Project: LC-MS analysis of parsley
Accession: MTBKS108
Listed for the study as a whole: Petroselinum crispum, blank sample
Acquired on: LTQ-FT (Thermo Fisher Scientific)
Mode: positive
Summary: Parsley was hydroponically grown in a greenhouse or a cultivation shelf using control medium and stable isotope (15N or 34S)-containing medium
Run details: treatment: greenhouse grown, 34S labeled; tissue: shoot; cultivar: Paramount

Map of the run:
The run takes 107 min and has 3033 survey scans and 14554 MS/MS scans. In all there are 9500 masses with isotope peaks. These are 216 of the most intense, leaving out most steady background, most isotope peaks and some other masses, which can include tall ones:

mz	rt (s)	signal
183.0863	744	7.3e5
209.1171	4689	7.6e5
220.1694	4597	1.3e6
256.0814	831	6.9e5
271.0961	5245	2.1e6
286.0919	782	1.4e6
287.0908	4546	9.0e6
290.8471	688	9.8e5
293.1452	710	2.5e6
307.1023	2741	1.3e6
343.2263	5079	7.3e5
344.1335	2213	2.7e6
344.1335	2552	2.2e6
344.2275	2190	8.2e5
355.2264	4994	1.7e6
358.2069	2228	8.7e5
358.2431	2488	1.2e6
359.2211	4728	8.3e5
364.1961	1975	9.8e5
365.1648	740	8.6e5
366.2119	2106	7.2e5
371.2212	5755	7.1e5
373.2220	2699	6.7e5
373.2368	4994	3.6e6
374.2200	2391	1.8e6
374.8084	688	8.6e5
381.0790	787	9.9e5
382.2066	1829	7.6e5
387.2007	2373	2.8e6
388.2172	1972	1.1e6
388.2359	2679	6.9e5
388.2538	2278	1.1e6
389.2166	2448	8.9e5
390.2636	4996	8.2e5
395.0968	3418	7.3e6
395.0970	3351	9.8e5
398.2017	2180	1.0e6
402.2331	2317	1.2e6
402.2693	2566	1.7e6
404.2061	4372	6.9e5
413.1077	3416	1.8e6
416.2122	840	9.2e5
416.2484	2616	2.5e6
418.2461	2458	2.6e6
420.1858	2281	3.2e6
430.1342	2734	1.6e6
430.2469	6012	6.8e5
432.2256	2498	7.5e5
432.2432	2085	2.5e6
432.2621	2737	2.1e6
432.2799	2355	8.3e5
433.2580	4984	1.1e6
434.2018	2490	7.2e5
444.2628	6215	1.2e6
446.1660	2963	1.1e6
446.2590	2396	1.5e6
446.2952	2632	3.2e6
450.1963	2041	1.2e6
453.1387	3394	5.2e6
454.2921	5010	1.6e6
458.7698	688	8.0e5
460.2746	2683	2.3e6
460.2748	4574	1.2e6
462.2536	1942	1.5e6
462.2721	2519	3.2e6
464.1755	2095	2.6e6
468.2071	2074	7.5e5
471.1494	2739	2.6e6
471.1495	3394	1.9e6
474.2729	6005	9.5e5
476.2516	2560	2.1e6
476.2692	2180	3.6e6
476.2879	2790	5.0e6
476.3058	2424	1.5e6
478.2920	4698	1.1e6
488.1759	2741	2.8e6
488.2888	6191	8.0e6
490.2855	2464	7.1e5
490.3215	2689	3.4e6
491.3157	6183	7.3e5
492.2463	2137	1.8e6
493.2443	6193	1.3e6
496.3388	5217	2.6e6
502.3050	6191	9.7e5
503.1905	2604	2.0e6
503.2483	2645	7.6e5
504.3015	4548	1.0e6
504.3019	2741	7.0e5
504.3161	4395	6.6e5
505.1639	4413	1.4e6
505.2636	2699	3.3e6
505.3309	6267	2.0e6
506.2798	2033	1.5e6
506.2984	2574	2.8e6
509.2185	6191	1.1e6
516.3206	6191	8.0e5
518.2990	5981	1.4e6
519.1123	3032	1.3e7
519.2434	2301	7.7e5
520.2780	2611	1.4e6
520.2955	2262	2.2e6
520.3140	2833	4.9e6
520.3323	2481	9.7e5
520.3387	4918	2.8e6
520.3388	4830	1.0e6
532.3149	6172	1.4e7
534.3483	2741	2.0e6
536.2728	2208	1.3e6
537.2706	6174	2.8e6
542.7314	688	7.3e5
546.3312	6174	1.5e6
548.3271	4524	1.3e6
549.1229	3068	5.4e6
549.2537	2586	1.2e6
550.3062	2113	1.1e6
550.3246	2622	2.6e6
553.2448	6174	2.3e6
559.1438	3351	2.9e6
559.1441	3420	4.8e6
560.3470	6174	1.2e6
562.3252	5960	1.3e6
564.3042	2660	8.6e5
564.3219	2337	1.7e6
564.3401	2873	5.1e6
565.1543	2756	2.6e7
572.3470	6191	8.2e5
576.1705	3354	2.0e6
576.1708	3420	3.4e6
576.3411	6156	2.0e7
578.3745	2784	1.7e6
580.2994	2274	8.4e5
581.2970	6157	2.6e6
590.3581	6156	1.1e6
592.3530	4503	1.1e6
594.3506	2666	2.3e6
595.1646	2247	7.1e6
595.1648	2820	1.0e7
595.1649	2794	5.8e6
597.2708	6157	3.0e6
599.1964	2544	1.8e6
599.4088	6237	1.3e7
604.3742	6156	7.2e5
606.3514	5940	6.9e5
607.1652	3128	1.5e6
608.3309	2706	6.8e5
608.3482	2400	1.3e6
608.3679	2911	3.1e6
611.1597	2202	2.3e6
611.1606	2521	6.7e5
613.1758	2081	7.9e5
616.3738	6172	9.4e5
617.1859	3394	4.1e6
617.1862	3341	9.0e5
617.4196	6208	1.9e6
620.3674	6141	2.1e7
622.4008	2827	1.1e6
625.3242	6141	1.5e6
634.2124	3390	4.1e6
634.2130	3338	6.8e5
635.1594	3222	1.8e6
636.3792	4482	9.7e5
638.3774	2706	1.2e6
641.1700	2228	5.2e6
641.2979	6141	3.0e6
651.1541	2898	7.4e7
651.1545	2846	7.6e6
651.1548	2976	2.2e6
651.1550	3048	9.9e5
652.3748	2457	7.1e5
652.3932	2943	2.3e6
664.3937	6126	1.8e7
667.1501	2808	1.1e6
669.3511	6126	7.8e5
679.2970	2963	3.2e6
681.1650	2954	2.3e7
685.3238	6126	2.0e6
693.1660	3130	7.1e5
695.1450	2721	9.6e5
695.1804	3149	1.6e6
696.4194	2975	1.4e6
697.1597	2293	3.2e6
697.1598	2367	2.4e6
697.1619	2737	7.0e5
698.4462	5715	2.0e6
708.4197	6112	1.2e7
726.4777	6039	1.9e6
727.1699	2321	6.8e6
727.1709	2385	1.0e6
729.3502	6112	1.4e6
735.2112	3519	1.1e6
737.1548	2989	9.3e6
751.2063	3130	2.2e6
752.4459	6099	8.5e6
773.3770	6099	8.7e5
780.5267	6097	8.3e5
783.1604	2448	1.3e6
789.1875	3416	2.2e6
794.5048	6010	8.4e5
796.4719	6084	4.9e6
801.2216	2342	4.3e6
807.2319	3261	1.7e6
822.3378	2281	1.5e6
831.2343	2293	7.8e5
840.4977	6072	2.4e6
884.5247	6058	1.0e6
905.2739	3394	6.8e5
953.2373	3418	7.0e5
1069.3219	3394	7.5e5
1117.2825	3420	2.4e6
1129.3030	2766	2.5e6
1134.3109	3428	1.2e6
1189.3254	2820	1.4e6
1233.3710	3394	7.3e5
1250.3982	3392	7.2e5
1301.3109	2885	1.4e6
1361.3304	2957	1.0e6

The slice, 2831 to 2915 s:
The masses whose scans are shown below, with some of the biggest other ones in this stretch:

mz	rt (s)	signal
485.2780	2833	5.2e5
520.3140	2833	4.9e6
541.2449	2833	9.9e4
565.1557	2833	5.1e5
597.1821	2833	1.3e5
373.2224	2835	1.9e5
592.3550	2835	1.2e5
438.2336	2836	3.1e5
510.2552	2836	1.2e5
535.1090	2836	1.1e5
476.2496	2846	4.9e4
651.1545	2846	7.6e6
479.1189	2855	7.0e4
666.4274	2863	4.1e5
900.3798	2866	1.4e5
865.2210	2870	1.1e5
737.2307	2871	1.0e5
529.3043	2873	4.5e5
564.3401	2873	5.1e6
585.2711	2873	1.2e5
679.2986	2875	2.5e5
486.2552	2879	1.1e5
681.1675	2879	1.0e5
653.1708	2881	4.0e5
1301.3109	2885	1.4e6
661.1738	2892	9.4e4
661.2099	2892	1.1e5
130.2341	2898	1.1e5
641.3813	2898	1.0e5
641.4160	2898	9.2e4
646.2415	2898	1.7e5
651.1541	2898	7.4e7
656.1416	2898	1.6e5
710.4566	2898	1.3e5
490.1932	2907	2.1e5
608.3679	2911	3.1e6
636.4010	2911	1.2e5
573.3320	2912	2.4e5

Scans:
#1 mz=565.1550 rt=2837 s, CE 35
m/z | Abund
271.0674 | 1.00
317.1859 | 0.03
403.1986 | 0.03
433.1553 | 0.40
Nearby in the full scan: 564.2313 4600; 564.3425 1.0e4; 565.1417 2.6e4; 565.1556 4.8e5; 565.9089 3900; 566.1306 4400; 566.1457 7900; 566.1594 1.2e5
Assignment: Tentative composition C26H29O14+. This scan alone may not settle the call.

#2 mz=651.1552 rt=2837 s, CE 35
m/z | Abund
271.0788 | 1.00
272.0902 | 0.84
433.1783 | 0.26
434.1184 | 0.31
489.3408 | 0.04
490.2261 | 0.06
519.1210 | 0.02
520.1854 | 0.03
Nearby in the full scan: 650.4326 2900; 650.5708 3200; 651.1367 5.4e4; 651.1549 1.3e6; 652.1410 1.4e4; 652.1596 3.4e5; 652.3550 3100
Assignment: Composition C29H31O17+; not identified further. This scan alone may not settle the call.

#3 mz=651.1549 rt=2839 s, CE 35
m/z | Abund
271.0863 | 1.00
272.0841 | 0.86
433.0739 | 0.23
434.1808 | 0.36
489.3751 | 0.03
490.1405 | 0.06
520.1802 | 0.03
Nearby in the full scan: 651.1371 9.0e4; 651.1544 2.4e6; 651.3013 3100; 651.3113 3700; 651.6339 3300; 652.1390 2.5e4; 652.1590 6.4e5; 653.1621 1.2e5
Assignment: Composition C29H31O17+; not identified further. This scan alone may not settle the call. Some main peaks are unassigned, so the spectrum may be mixed.

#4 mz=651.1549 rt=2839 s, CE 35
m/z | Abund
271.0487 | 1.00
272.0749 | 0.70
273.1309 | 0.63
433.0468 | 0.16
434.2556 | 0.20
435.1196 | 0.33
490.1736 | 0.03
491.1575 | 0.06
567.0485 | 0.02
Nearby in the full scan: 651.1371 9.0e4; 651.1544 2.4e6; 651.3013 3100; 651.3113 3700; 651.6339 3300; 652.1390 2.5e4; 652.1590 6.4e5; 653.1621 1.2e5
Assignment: Composition C29H31O17+; not identified further. This scan alone may not settle the call.

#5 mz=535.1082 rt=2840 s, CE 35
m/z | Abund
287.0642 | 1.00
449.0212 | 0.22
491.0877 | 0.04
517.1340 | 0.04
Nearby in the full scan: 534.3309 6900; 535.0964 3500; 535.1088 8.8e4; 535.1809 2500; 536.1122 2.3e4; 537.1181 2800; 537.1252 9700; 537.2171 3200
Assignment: Tentative composition C24H23O14+. This scan alone may not settle the call. Some main peaks are unassigned, so the spectrum may be mixed.

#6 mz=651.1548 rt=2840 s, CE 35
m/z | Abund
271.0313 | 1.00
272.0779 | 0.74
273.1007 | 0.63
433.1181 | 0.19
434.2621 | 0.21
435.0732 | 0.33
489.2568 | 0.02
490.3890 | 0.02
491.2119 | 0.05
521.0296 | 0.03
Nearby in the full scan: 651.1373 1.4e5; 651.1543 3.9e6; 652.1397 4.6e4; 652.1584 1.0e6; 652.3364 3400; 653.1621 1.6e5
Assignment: Composition C29H31O17+; not identified further. This scan alone may not settle the call. Some main peaks are unassigned, so the spectrum may be mixed.

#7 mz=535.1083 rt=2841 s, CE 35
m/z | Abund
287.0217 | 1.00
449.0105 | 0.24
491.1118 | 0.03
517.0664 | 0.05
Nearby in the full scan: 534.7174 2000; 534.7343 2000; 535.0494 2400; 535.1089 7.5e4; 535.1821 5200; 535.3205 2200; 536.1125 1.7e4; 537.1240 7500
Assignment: Tentative composition C24H23O14+. This scan alone may not settle the call.

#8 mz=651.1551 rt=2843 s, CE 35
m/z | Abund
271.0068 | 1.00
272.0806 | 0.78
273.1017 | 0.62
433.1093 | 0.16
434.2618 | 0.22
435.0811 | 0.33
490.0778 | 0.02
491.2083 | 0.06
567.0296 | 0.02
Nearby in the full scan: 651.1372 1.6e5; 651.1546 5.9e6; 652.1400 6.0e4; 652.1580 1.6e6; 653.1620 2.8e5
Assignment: Composition C29H31O17+; not identified further. This scan alone may not settle the call.

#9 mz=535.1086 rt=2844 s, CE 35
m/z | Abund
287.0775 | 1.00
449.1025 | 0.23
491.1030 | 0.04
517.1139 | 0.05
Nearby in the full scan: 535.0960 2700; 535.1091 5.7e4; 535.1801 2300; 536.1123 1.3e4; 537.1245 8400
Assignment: Tentative composition C24H23O14+. This scan alone may not settle the call.

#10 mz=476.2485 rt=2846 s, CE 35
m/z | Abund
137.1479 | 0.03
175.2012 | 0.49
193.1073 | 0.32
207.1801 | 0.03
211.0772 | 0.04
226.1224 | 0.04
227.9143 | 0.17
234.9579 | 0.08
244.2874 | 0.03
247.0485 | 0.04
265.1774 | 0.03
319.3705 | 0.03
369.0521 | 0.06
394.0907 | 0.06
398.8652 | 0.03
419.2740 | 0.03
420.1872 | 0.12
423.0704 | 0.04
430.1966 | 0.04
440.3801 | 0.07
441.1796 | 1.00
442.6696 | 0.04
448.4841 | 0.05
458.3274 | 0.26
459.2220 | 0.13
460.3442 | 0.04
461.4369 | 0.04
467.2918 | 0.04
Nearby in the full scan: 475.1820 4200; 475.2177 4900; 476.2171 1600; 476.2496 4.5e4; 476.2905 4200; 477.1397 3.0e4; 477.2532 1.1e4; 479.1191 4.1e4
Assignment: Precursor loses NH3 to 459.2220, C4H8 to 420.1872. No confident formula. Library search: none.

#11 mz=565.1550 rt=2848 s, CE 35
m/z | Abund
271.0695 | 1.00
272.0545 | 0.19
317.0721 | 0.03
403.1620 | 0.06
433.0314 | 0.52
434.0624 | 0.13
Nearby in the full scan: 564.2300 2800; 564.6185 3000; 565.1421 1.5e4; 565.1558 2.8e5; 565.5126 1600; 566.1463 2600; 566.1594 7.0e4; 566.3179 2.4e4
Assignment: Composition C26H29O14+; not identified further. This scan alone may not settle the call. Some main peaks are unassigned, so the spectrum may be mixed.

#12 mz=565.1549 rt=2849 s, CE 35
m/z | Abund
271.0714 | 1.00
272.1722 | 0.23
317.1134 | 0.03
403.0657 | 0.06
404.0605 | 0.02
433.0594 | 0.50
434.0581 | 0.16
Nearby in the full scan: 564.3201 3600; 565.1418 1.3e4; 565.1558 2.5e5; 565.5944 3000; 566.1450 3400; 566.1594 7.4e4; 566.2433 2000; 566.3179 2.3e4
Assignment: Composition C26H29O14+; not identified further. This scan alone may not settle the call. Some main peaks are unassigned, so the spectrum may be mixed.

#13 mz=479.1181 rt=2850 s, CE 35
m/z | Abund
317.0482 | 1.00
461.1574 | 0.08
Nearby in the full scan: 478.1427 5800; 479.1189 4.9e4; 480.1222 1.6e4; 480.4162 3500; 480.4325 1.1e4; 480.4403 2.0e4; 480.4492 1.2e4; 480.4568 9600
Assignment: Tentative composition C22H23O12+. This scan alone may not settle the call.

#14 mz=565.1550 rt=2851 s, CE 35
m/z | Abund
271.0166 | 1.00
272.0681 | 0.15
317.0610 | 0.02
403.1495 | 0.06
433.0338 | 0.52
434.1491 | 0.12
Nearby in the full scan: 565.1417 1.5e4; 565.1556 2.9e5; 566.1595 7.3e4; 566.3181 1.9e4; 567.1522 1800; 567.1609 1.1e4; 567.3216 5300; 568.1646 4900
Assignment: Composition C26H29O14+; not identified further. This scan alone may not settle the call.

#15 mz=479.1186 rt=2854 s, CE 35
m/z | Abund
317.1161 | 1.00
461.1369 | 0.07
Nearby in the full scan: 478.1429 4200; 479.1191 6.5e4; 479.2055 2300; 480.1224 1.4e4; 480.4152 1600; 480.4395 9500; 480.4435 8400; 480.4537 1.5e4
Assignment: Tentative composition C22H23O12+. This scan alone may not settle the call.

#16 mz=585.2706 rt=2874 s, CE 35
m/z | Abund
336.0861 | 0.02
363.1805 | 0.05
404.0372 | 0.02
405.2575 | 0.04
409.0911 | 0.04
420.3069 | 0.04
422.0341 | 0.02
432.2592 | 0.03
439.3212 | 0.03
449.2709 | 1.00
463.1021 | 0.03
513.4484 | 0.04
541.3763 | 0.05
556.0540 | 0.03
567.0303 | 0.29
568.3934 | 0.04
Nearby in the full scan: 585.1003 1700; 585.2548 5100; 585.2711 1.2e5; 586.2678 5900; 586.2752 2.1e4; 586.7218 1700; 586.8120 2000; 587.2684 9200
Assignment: Tentative composition C33H37N4O6+.

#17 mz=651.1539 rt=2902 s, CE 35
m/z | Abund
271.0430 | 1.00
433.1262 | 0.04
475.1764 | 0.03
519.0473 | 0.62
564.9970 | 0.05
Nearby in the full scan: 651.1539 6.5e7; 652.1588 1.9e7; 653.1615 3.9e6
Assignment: Composition C29H31O17+; not identified further. This scan alone may not settle the call.

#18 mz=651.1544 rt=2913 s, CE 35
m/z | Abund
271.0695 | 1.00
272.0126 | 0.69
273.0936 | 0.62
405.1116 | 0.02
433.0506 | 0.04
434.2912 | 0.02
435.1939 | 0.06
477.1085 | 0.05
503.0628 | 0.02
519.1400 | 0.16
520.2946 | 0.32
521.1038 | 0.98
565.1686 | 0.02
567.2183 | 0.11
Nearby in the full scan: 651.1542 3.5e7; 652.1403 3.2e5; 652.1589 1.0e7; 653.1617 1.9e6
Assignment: Composition C29H31O17+; not identified further. This scan alone may not settle the call.

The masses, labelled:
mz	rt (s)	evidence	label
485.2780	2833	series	likely a PEG-type polymer or detergent, one of a series with steps of C2H4O
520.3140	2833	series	likely a PEG-type polymer or detergent, one of a series with steps of C2H4O
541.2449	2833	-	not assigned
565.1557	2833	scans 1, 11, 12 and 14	tentatively C26H29O14+
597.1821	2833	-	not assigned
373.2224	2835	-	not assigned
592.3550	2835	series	likely a PEG-type polymer or detergent, one of a series with steps of C2H4O
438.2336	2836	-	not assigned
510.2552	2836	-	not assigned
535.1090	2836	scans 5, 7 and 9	tentatively C24H23O14+ (the spectrum may be mixed)
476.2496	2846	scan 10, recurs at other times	not assigned (perhaps background, or a peak's tail)
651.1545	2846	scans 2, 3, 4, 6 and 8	probably C29H31O17+
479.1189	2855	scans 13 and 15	tentatively C22H23O12+
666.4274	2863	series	likely a PEG-type polymer or detergent, one of a series with steps of C2H4O
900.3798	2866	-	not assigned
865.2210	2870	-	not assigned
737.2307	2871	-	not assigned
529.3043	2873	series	likely a PEG-type polymer or detergent, one of a series with steps of C2H4O
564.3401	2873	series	likely a PEG-type polymer or detergent, one of a series with steps of C2H4O
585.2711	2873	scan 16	tentatively C33H37N4O6+
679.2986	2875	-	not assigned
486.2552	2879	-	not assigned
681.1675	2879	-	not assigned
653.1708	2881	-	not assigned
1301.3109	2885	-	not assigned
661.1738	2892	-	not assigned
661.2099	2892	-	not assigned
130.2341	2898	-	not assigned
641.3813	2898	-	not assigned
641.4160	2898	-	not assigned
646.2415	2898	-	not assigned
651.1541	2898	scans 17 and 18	probably C29H31O17+
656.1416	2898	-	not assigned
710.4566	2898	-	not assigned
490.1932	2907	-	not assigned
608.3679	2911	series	likely a PEG-type polymer or detergent, one of a series with steps of C2H4O
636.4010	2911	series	likely a PEG-type polymer or detergent, one of a series with steps of C2H4O
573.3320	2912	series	likely a PEG-type polymer or detergent, one of a series with steps of C2H4O